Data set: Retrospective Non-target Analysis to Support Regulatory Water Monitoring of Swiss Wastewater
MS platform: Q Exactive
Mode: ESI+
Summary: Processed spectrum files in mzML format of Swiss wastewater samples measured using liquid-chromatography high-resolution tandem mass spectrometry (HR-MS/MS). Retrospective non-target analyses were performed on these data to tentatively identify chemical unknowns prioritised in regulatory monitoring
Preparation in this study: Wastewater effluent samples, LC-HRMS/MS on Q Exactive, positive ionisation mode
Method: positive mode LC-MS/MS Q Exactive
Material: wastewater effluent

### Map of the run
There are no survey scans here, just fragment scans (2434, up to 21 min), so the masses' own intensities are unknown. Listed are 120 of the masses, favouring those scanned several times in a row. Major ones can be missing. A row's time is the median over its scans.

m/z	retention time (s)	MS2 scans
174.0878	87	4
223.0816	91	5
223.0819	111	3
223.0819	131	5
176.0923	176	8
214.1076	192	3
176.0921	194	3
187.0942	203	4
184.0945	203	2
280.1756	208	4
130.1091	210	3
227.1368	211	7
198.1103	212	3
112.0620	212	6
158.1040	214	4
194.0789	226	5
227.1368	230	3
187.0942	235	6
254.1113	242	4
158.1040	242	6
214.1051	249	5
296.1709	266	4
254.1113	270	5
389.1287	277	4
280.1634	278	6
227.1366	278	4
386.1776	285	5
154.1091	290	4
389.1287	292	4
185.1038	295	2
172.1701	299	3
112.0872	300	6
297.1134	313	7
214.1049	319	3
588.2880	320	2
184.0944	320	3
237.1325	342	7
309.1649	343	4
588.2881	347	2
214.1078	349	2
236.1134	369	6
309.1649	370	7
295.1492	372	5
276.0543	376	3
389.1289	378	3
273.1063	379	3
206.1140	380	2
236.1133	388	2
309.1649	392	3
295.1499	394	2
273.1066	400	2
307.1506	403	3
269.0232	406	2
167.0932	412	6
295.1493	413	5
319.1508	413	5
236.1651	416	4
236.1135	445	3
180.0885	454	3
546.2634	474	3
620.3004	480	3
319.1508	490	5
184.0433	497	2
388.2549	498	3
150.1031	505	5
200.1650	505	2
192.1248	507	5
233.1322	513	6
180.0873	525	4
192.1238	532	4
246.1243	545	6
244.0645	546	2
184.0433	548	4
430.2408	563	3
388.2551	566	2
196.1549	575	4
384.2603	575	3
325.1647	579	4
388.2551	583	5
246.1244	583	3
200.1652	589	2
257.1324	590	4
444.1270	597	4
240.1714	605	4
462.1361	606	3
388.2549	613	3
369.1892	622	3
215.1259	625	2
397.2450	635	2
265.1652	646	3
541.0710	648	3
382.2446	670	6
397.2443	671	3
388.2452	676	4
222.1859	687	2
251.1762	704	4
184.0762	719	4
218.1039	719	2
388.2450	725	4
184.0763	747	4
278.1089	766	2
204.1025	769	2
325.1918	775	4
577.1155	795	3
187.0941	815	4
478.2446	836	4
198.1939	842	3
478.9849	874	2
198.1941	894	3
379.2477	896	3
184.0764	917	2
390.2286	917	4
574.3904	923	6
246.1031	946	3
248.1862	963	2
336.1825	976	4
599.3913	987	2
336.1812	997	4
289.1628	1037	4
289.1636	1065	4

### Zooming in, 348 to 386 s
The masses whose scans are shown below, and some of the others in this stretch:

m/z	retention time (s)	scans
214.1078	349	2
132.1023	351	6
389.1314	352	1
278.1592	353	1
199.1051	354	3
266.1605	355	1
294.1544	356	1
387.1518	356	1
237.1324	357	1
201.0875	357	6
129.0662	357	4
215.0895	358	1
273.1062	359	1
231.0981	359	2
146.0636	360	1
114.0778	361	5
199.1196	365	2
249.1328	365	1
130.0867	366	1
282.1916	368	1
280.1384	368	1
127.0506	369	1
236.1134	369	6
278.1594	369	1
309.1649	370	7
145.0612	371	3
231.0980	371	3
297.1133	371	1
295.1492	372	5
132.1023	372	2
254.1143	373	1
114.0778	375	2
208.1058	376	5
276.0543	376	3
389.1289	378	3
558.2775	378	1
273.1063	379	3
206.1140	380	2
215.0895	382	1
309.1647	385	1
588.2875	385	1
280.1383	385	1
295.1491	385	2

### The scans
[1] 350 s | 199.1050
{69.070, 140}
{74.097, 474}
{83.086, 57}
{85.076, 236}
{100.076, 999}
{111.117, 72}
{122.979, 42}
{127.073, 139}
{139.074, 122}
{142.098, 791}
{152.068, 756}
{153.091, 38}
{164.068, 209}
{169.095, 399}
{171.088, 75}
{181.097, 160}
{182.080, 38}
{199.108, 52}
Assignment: Losses from the precursor: CH2O to 169.095, H2O + NH3 to 164.068. Low-mass fragments fit 142.098 C6H12N3O+, 100.076 C5H10NO+, 85.076 C4H9N2+, 74.097 C4H12N+, 69.070 C5H9+.

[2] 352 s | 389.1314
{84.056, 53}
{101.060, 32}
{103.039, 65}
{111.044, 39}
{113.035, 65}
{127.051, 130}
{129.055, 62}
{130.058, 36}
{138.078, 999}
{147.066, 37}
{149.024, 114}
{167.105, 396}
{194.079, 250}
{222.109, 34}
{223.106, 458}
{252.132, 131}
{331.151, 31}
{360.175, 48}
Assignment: Low-mass fragments fit 138.078 C5H8N5+, 129.055 C6H9O3+, 127.051 C5H7N2O2+, 113.035 C4H5N2O2+, 103.039 C4H7O3+, 84.056 C3H6N3+.

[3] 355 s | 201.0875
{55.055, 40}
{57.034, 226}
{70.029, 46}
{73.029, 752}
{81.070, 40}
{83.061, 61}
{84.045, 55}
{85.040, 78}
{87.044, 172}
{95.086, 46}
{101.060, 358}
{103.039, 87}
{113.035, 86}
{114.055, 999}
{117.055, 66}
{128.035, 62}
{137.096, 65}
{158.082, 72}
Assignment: Composition C8H13N2O4+; not identified further. Confidence 0.99.
Peaks:
  57.034 C3H5O+
  70.029 C3H4NO+
  73.029 C3H5O2+
  83.061 C4H7N2+
  84.045 C4H6NO+
  85.040 C3H5N2O+
  87.044 C4H7O2+
  95.086 C7H11+
  101.060 C5H9O2+
  103.039 C4H7O3+ (loss of C4H6N2O)
  113.035 C4H5N2O2+ (loss of C4H8O2)
  114.055 C5H8NO2+ (loss of C3H5NO2)
  117.055 C5H9O3+ (loss of C3H4N2O)
  128.035 C5H6NO3+ (loss of C3H7NO)
  158.082 C7H12NO3+ (loss of HNCO)

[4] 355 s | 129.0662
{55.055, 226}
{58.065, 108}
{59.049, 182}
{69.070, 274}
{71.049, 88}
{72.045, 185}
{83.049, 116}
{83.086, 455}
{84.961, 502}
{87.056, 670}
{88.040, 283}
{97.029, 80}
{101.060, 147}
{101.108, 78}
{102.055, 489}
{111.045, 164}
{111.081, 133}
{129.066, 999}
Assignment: Composition C5H9N2O2+; not identified further. Confidence 0.99.
Peaks:
  55.055 C4H7+ (loss of CH2N2O2)
  58.065 C3H8N+ (loss of C2HNO2)
  59.049 C3H7O+ (loss of C2H2N2O)
  71.049 C4H7O+ (loss of CH2N2O)
  72.045 C3H6NO+ (loss of C2H3NO)
  87.056 C3H7N2O+ (loss of C2H2O)
  88.040 C3H6NO2+ (loss of C2H3N)
  102.055 C4H8NO2+ (loss of HCN)
  129.066 precursor

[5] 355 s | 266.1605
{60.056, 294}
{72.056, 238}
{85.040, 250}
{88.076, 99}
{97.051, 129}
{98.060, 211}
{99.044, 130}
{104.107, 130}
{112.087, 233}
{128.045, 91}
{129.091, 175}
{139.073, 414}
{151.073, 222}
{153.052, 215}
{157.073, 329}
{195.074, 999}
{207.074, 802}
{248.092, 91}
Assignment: Losses from the precursor: C6H10O5 to 104.107. Low-mass fragments fit 129.091 C7H13O2+, 112.087 C5H10N3+, 104.107 C5H14NO+, 97.051 C3H5N4+, 88.076 C4H10NO+, 85.040 C3H5N2O+, 72.056 C2H6N3+.

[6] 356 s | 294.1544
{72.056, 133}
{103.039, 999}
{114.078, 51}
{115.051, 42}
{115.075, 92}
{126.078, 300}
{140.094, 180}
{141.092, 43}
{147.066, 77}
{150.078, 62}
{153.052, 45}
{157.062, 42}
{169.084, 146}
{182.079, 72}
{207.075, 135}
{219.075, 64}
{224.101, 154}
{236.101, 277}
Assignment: Low-mass fragments fit 147.066 C6H11O4+, 140.094 C5H10N5+, 115.075 C6H11O2+, 103.039 C4H7O3+, 72.056 C2H6N3+.

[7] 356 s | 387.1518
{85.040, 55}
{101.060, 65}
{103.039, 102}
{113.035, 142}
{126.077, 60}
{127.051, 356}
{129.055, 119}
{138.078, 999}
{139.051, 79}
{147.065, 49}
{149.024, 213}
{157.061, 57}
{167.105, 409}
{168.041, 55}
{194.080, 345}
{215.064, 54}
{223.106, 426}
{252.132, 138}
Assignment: Low-mass fragments fit 168.041 C6H6N3O3+, 157.061 C6H9N2O3+, 139.051 C6H7N2O2+, 138.078 C5H8N5+, 129.055 C6H9O3+, 127.051 C5H7N2O2+, 113.035 C4H5N2O2+, 103.039 C4H7O3+, 101.060 C5H9O2+, 85.040 C3H5N2O+.

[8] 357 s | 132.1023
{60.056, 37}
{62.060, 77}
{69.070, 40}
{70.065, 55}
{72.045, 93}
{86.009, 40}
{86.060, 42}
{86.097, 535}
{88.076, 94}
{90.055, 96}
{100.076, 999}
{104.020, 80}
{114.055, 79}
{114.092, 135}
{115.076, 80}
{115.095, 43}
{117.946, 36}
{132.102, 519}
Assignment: Ion C6H14NO2+, likely [M+H]+ of C6H13NO2; structure open. Confidence 0.99.
Ranked candidates for C6H13NO2 [M+H]+:
  Leucine, CC(C)CC(N)C(=O)O (13%)
  NAE 4:0, CCCC(=O)NCCO (5%)
  N-(2-hydroxyethyl)-2-methylpropanamide, CC(C)C(=O)NCCO (3%)
  other (79%)
Peaks:
  62.060 C2H8NO+ (loss of C4H6O)
  69.070 C5H9+ (loss of CH5NO2)
  70.065 C4H8N+ (loss of C2H6O2)
  72.045 C3H6NO+ (loss of C3H8O)
  86.060 C4H8NO+ (loss of C2H6O)
  86.097 C5H12N+ (loss of CH2O2)
  88.076 C4H10NO+ (loss of C2H4O)
  90.055 C3H8NO2+ (loss of C3H6)
  100.076 C5H10NO+ (loss of CH4O)
  114.092 C6H12NO+ (loss of H2O)
  115.076 C6H11O2+ (loss of NH3)
  132.102 precursor

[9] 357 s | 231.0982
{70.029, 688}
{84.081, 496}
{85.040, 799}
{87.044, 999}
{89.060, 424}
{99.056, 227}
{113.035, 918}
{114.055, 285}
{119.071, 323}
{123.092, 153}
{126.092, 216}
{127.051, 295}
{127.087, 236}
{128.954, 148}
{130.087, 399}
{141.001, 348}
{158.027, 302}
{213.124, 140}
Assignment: Composition C9H15N2O5+; not identified further. Confidence 0.97.
Peaks:
  70.029 C3H4NO+
  84.081 C5H10N+
  85.040 C3H5N2O+
  87.044 C4H7O2+
  89.060 C4H9O2+
  99.056 C4H7N2O+
  113.035 C4H5N2O2+
  114.055 C5H8NO2+
  119.071 C5H11O3+
  123.092 C7H11N2+
  127.051 C5H7N2O2+
  127.087 C6H11N2O+
  130.087 C6H12NO2+

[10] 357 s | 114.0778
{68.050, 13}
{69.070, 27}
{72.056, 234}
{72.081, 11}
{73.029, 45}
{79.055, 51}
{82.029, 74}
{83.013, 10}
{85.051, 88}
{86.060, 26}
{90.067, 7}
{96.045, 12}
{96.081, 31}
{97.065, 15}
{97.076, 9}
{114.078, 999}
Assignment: Ion C3H8N5+, likely [M+H]+ of C3H7N5; structure open. Confidence 0.98.
Ranked candidates for C3H7N5 [M+H]+:
  1,4-dihydro-1,3,5-triazine-2,6-diamine, NC1=NCN=C(N)N1 (40%)
  other (60%)

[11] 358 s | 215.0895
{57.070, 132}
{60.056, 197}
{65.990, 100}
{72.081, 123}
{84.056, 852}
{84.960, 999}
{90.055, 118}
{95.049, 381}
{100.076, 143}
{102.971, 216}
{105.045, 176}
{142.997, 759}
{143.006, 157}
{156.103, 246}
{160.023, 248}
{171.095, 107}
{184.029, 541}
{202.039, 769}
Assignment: Low-mass fragments fit 105.045 C6H5N2+, 90.055 C3H8NO2+, 84.056 C3H6N3+, 72.081 C4H10N+, 57.070 C4H9+.

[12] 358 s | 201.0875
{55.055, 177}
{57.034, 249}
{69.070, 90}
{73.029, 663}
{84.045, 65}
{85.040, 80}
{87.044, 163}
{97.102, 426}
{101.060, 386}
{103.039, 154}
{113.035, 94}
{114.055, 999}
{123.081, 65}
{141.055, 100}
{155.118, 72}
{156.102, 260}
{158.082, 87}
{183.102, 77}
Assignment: Composition C8H13N2O4+; not identified further. Confidence 0.99.
Peaks:
  55.055 C4H7+
  57.034 C3H5O+
  69.070 C5H9+
  73.029 C3H5O2+
  84.045 C4H6NO+
  85.040 C3H5N2O+
  87.044 C4H7O2+
  97.102 C7H13+
  101.060 C5H9O2+
  103.039 C4H7O3+ (loss of C4H6N2O)
  113.035 C4H5N2O2+ (loss of C4H8O2)
  114.055 C5H8NO2+ (loss of C3H5NO2)
  141.055 C7H9O3+ (loss of CH4N2O)
  158.082 C7H12NO3+ (loss of HNCO)

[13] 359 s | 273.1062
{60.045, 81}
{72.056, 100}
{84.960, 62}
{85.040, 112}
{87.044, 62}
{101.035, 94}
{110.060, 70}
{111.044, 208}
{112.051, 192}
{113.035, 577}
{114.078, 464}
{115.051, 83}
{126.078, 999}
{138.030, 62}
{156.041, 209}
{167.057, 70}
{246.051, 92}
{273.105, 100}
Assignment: Low-mass fragments fit 167.057 C6H7N4O2+, 115.051 C4H7N2O2+, 112.051 C4H6N3O+, 110.060 C6H8NO+, 101.035 C3H5N2O2+, 87.044 C4H7O2+, 85.040 C3H5N2O+, 72.056 C2H6N3+, 60.045 C2H6NO+.

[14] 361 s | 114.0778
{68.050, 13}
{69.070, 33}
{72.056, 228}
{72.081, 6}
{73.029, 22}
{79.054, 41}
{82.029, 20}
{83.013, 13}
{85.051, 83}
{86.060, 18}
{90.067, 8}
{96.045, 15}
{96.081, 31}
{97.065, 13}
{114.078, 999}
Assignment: Ion C3H8N5+, likely [M+H]+ of C3H7N5; structure open. Confidence 0.98.
Ranked candidates for C3H7N5 [M+H]+:
  1,4-dihydro-1,3,5-triazine-2,6-diamine, NC1=NCN=C(N)N1 (40%)
  other (60%)

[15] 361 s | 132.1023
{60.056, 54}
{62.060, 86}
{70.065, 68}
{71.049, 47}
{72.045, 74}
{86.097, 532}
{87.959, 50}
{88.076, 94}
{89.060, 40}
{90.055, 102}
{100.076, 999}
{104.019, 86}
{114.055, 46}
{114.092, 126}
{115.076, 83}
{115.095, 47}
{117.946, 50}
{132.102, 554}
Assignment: Ion C6H14NO2+, likely [M+H]+ of C6H13NO2; structure open. Confidence 0.99.
Ranked candidates for C6H13NO2 [M+H]+:
  Leucine, CC(C)CC(N)C(=O)O (13%)
  NAE 4:0, CCCC(=O)NCCO (5%)
  N-(2-hydroxyethyl)-2-methylpropanamide, CC(C)C(=O)NCCO (3%)
  other (79%)
Peaks:
  62.060 C2H8NO+ (loss of C4H6O)
  70.065 C4H8N+ (loss of C2H6O2)
  71.049 C4H7O+ (loss of C2H7NO)
  72.045 C3H6NO+ (loss of C3H8O)
  86.097 C5H12N+ (loss of CH2O2)
  88.076 C4H10NO+ (loss of C2H4O)
  89.060 C4H9O2+ (loss of C2H5N)
  90.055 C3H8NO2+ (loss of C3H6)
  100.076 C5H10NO+ (loss of CH4O)
  114.092 C6H12NO+ (loss of H2O)
  115.076 C6H11O2+ (loss of NH3)
  132.102 precursor

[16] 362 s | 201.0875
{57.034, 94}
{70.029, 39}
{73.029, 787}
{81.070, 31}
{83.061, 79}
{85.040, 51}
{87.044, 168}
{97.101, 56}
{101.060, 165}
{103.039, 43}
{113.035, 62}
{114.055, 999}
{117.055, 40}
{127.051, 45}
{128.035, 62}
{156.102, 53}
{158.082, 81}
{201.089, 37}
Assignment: Composition C8H13N2O4+; not identified further. Confidence 0.99.
Peaks:
  57.034 C3H5O+
  73.029 C3H5O2+
  83.061 C4H7N2+
  85.040 C3H5N2O+
  87.044 C4H7O2+
  97.101 C7H13+
  101.060 C5H9O2+
  103.039 C4H7O3+ (loss of C4H6N2O)
  113.035 C4H5N2O2+ (loss of C4H8O2)
  114.055 C5H8NO2+ (loss of C3H5NO2)
  117.055 C5H9O3+ (loss of C3H4N2O)
  127.051 C5H7N2O2+ (loss of C3H6O2)
  128.035 C5H6NO3+ (loss of C3H7NO)
  158.082 C7H12NO3+ (loss of HNCO)
  201.089 precursor

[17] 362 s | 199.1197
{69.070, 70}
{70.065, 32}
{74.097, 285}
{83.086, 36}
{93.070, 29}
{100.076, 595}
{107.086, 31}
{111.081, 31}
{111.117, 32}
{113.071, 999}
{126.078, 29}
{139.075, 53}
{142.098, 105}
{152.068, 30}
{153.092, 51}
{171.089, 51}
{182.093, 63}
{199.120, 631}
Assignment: Composition C8H15N4O2+; not identified further. Confidence 1.00.
Peaks:
  69.070 C5H9+
  74.097 C4H12N+
  100.076 C5H10NO+ (loss of C3H5N3O)
  113.071 C5H9N2O+ (loss of C3H6N2O)
  142.098 C6H12N3O+ (loss of C2H3NO)
  171.089 C6H11N4O2+ (loss of C2H4)
  182.093 C8H12N3O2+ (loss of NH3)
  199.120 precursor

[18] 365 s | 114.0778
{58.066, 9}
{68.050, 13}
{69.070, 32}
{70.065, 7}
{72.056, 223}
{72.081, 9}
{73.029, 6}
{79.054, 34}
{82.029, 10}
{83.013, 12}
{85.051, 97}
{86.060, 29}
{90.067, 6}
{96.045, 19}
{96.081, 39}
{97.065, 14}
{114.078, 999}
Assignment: Ion C3H8N5+, likely [M+H]+ of C3H7N5; structure open. Confidence 0.98.
Ranked candidates for C3H7N5 [M+H]+:
  1,4-dihydro-1,3,5-triazine-2,6-diamine, NC1=NCN=C(N)N1 (40%)
  other (60%)

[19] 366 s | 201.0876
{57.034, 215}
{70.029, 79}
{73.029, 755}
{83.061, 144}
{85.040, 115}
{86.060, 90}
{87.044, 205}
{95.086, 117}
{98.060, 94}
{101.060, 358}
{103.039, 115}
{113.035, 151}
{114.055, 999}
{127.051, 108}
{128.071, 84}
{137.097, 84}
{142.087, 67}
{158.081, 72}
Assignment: Composition C8H13N2O4+; not identified further. Confidence 0.99.
Peaks:
  57.034 C3H5O+
  70.029 C3H4NO+
  73.029 C3H5O2+
  83.061 C4H7N2+
  85.040 C3H5N2O+
  86.060 C4H8NO+
  87.044 C4H7O2+
  95.086 C7H11+
  98.060 C5H8NO+
  101.060 C5H9O2+
  103.039 C4H7O3+ (loss of C4H6N2O)
  113.035 C4H5N2O2+ (loss of C4H8O2)
  114.055 C5H8NO2+ (loss of C3H5NO2)
  127.051 C5H7N2O2+ (loss of C3H6O2)
  128.071 C6H10NO2+ (loss of C2H3NO2)
  142.087 C7H12NO2+ (loss of CHNO2)
  158.081 C7H12NO3+ (loss of HNCO)

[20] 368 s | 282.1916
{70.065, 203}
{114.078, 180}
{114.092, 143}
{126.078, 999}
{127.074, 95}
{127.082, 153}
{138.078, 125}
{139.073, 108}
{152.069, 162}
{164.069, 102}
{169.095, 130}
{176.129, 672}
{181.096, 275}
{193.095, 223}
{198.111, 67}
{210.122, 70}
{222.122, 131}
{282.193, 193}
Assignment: Low-mass fragments fit 138.078 C5H8N5+, 70.065 C4H8N+.

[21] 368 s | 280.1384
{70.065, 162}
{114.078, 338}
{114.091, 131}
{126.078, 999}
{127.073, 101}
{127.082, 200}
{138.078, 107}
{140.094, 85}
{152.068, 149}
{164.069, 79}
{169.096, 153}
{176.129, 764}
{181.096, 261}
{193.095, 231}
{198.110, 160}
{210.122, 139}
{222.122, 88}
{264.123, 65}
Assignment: Low-mass fragments fit 140.094 C5H10N5+, 138.078 C5H8N5+, 70.065 C4H8N+.

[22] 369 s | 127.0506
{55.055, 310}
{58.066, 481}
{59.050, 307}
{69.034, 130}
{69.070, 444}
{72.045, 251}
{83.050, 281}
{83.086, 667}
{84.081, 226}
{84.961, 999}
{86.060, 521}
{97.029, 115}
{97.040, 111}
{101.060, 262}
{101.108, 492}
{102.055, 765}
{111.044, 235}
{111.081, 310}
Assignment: Composition C5H7N2O2+; not identified further. Another ion of the same compound would help confirm this. Some main peaks are unassigned, so the spectrum may be mixed.

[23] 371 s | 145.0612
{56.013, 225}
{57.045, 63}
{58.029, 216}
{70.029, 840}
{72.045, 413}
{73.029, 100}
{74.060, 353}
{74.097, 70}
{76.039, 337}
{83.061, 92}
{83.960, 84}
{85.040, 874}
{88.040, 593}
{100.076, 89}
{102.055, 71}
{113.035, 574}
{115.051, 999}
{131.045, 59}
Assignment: Ion C5H9N2O3+, likely [M+H]+ of C5H8N2O3; structure open. Confidence 0.81.
Peaks:
  56.013 C2H2NO+ (loss of C3H7NO2)
  57.045 C2H5N2+ (loss of C3H4O3)
  58.029 C2H4NO+ (loss of C3H5NO2)
  70.029 C3H4NO+ (loss of C2H5NO2)
  72.045 C3H6NO+ (loss of C2H3NO2)
  73.029 C3H5O2+ (loss of C2H4N2O)
  74.060 C3H8NO+ (loss of C2HNO2)
  76.039 C2H6NO2+ (loss of C3H3NO)
  83.061 C4H7N2+ (loss of CH2O3)
  85.040 C3H5N2O+ (loss of C2H4O2)
  88.040 C3H6NO2+ (loss of C2H3NO)
  102.055 C4H8NO2+ (loss of HNCO)
  113.035 C4H5N2O2+ (loss of CH4O)
  115.051 C4H7N2O2+ (loss of CH2O)
  131.045 C4H7N2O3+ (loss of CH2)

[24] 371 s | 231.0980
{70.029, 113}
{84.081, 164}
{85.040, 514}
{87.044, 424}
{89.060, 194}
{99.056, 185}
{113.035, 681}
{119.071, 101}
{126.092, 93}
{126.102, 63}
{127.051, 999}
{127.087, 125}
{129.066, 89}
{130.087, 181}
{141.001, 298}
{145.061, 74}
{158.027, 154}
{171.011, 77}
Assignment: Composition C9H15N2O5+; not identified further. Confidence 0.97.
Peaks:
  70.029 C3H4NO+
  84.081 C5H10N+
  85.040 C3H5N2O+
  87.044 C4H7O2+
  89.060 C4H9O2+
  99.056 C4H7N2O+
  113.035 C4H5N2O2+
  119.071 C5H11O3+
  127.051 C5H7N2O2+
  127.087 C6H11N2O+
  129.066 C5H9N2O2+
  130.087 C6H12NO2+
  145.061 C5H9N2O3+ (loss of C4H6O2)

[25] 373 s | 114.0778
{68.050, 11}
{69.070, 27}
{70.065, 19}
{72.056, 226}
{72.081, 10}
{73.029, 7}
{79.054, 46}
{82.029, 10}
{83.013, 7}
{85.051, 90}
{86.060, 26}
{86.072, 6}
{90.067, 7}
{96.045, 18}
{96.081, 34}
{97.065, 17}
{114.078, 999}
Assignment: Ion C3H8N5+, likely [M+H]+ of C3H7N5; structure open. Confidence 0.98.
Ranked candidates for C3H7N5 [M+H]+:
  1,4-dihydro-1,3,5-triazine-2,6-diamine, NC1=NCN=C(N)N1 (40%)
  other (60%)

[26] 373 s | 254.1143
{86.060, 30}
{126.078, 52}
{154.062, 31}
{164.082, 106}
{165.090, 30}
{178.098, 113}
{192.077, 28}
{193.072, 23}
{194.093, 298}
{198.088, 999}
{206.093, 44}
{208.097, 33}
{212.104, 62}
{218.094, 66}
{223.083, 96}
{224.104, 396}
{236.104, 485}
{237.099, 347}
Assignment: Composition C11H16N3O4+; not identified further. Confidence 0.94.
Peaks:
  164.082 C8H10N3O+ (loss of C3H6O3)
  178.098 C9H12N3O+ (loss of C2H4O3)
  194.093 C9H12N3O2+ (loss of C2H4O2)
  198.088 C8H12N3O3+ (loss of C3H4O)
  206.093 C10H12N3O2+ (loss of CH4O2)
  212.104 C9H14N3O3+ (loss of C2H2O)
  218.094 C11H12N3O2+ (loss of 2 H2O)
  224.104 C10H14N3O3+ (loss of CH2O)
  236.104 C11H14N3O3+ (loss of H2O)

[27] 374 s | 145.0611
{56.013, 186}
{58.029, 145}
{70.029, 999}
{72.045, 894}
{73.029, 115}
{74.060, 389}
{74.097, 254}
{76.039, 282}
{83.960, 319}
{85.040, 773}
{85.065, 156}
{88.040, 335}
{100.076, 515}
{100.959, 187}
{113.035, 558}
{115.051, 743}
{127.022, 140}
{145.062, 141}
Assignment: Ion C5H9N2O3+, likely [M+H]+ of C5H8N2O3; structure open. Confidence 0.84.
Peaks:
  56.013 C2H2NO+ (loss of C3H7NO2)
  58.029 C2H4NO+ (loss of C3H5NO2)
  70.029 C3H4NO+ (loss of C2H5NO2)
  72.045 C3H6NO+ (loss of C2H3NO2)
  73.029 C3H5O2+ (loss of C2H4N2O)
  74.060 C3H8NO+ (loss of C2HNO2)
  76.039 C2H6NO2+ (loss of C3H3NO)
  85.040 C3H5N2O+ (loss of C2H4O2)
  88.040 C3H6NO2+ (loss of C2H3NO)
  113.035 C4H5N2O2+ (loss of CH4O)
  115.051 C4H7N2O2+ (loss of CH2O)
  145.062 precursor

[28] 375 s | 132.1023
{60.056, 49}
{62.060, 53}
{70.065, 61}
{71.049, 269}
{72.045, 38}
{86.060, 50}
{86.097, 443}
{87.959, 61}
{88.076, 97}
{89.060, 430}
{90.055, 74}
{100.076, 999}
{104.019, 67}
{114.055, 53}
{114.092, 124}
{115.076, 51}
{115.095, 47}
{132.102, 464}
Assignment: Composition C6H14NO2+; not identified further. Confidence 1.00.
Peaks:
  62.060 C2H8NO+ (loss of C4H6O)
  70.065 C4H8N+ (loss of C2H6O2)
  71.049 C4H7O+ (loss of C2H7NO)
  86.060 C4H8NO+ (loss of C2H6O)
  86.097 C5H12N+ (loss of CH2O2)
  88.076 C4H10NO+ (loss of C2H4O)
  89.060 C4H9O2+ (loss of C2H5N)
  90.055 C3H8NO2+ (loss of C3H6)
  100.076 C5H10NO+ (loss of CH4O)
  114.092 C6H12NO+ (loss of H2O)
  115.076 C6H11O2+ (loss of NH3)
  132.102 precursor

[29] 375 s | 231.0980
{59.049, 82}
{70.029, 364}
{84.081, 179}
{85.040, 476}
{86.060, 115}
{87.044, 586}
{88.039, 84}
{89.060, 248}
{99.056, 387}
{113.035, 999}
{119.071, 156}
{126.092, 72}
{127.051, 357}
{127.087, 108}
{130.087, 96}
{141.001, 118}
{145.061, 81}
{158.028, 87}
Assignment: Composition C9H15N2O5+; not identified further. Confidence 0.97.
Peaks:
  59.049 C3H7O+
  70.029 C3H4NO+
  84.081 C5H10N+
  85.040 C3H5N2O+
  86.060 C4H8NO+
  87.044 C4H7O2+
  88.039 C3H6NO2+
  89.060 C4H9O2+
  99.056 C4H7N2O+
  113.035 C4H5N2O2+
  119.071 C5H11O3+
  127.051 C5H7N2O2+
  127.087 C6H11N2O+
  130.087 C6H12NO2+
  145.061 C5H9N2O3+ (loss of C4H6O2)

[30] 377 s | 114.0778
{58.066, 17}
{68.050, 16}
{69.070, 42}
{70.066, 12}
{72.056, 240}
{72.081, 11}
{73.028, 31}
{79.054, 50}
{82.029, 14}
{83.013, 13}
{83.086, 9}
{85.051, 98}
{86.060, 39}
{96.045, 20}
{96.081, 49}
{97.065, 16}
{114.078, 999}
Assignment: Ion C3H8N5+, likely [M+H]+ of C3H7N5; structure open. Confidence 0.98.
Ranked candidates for C3H7N5 [M+H]+:
  1,4-dihydro-1,3,5-triazine-2,6-diamine, NC1=NCN=C(N)N1 (40%)
  other (60%)

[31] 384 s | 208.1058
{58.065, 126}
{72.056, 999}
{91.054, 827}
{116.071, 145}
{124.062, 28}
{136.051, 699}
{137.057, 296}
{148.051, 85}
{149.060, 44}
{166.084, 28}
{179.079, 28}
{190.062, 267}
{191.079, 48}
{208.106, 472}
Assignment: Low-mass fragments fit 148.051 C7H6N3O+, 116.071 C5H10NO2+, 72.056 C2H6N3+, 58.065 C3H8N+.

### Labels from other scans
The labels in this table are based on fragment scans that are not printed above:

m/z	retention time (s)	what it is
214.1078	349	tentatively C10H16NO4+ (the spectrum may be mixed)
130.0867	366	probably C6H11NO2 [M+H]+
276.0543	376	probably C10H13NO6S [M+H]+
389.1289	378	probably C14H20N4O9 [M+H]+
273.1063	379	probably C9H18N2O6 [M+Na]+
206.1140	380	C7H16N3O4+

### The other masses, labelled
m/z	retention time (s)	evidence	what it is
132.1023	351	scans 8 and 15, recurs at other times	probably C6H13NO2 [M+H]+ (perhaps background, or a peak's tail)
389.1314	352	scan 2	unlabelled
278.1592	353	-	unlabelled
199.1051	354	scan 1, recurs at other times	unlabelled (perhaps background, or a peak's tail)
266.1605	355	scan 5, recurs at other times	unlabelled (perhaps background, or a peak's tail)
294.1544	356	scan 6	unlabelled
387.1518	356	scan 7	unlabelled
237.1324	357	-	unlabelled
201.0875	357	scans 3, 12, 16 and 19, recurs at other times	C8H13N2O4+ (perhaps background, or a peak's tail)
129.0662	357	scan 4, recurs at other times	C5H9N2O2+ (perhaps background, or a peak's tail)
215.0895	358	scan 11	unlabelled
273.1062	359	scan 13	unlabelled
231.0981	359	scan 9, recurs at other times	C9H15N2O5+ (perhaps background, or a peak's tail)
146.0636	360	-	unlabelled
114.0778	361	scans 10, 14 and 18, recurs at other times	probably C3H7N5 [M+H]+ (perhaps background, or a peak's tail)
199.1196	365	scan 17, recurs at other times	C8H15N4O2+ (perhaps background, or a peak's tail)
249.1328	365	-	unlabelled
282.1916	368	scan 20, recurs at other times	unlabelled (perhaps background, or a peak's tail)
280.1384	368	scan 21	unlabelled
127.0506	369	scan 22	probably C5H7N2O2+ (the spectrum may be mixed)
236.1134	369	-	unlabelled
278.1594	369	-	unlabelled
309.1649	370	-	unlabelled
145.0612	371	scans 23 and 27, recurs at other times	probably C5H8N2O3 [M+H]+ (perhaps background, or a peak's tail)
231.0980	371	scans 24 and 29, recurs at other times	C9H15N2O5+ (perhaps background, or a peak's tail)
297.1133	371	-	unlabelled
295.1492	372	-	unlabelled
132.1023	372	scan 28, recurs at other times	C6H14NO2+ (perhaps background, or a peak's tail)
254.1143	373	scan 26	C11H16N3O4+
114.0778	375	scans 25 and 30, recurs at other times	probably C3H7N5 [M+H]+ (perhaps background, or a peak's tail)
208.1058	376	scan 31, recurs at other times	unlabelled (perhaps background, or a peak's tail)
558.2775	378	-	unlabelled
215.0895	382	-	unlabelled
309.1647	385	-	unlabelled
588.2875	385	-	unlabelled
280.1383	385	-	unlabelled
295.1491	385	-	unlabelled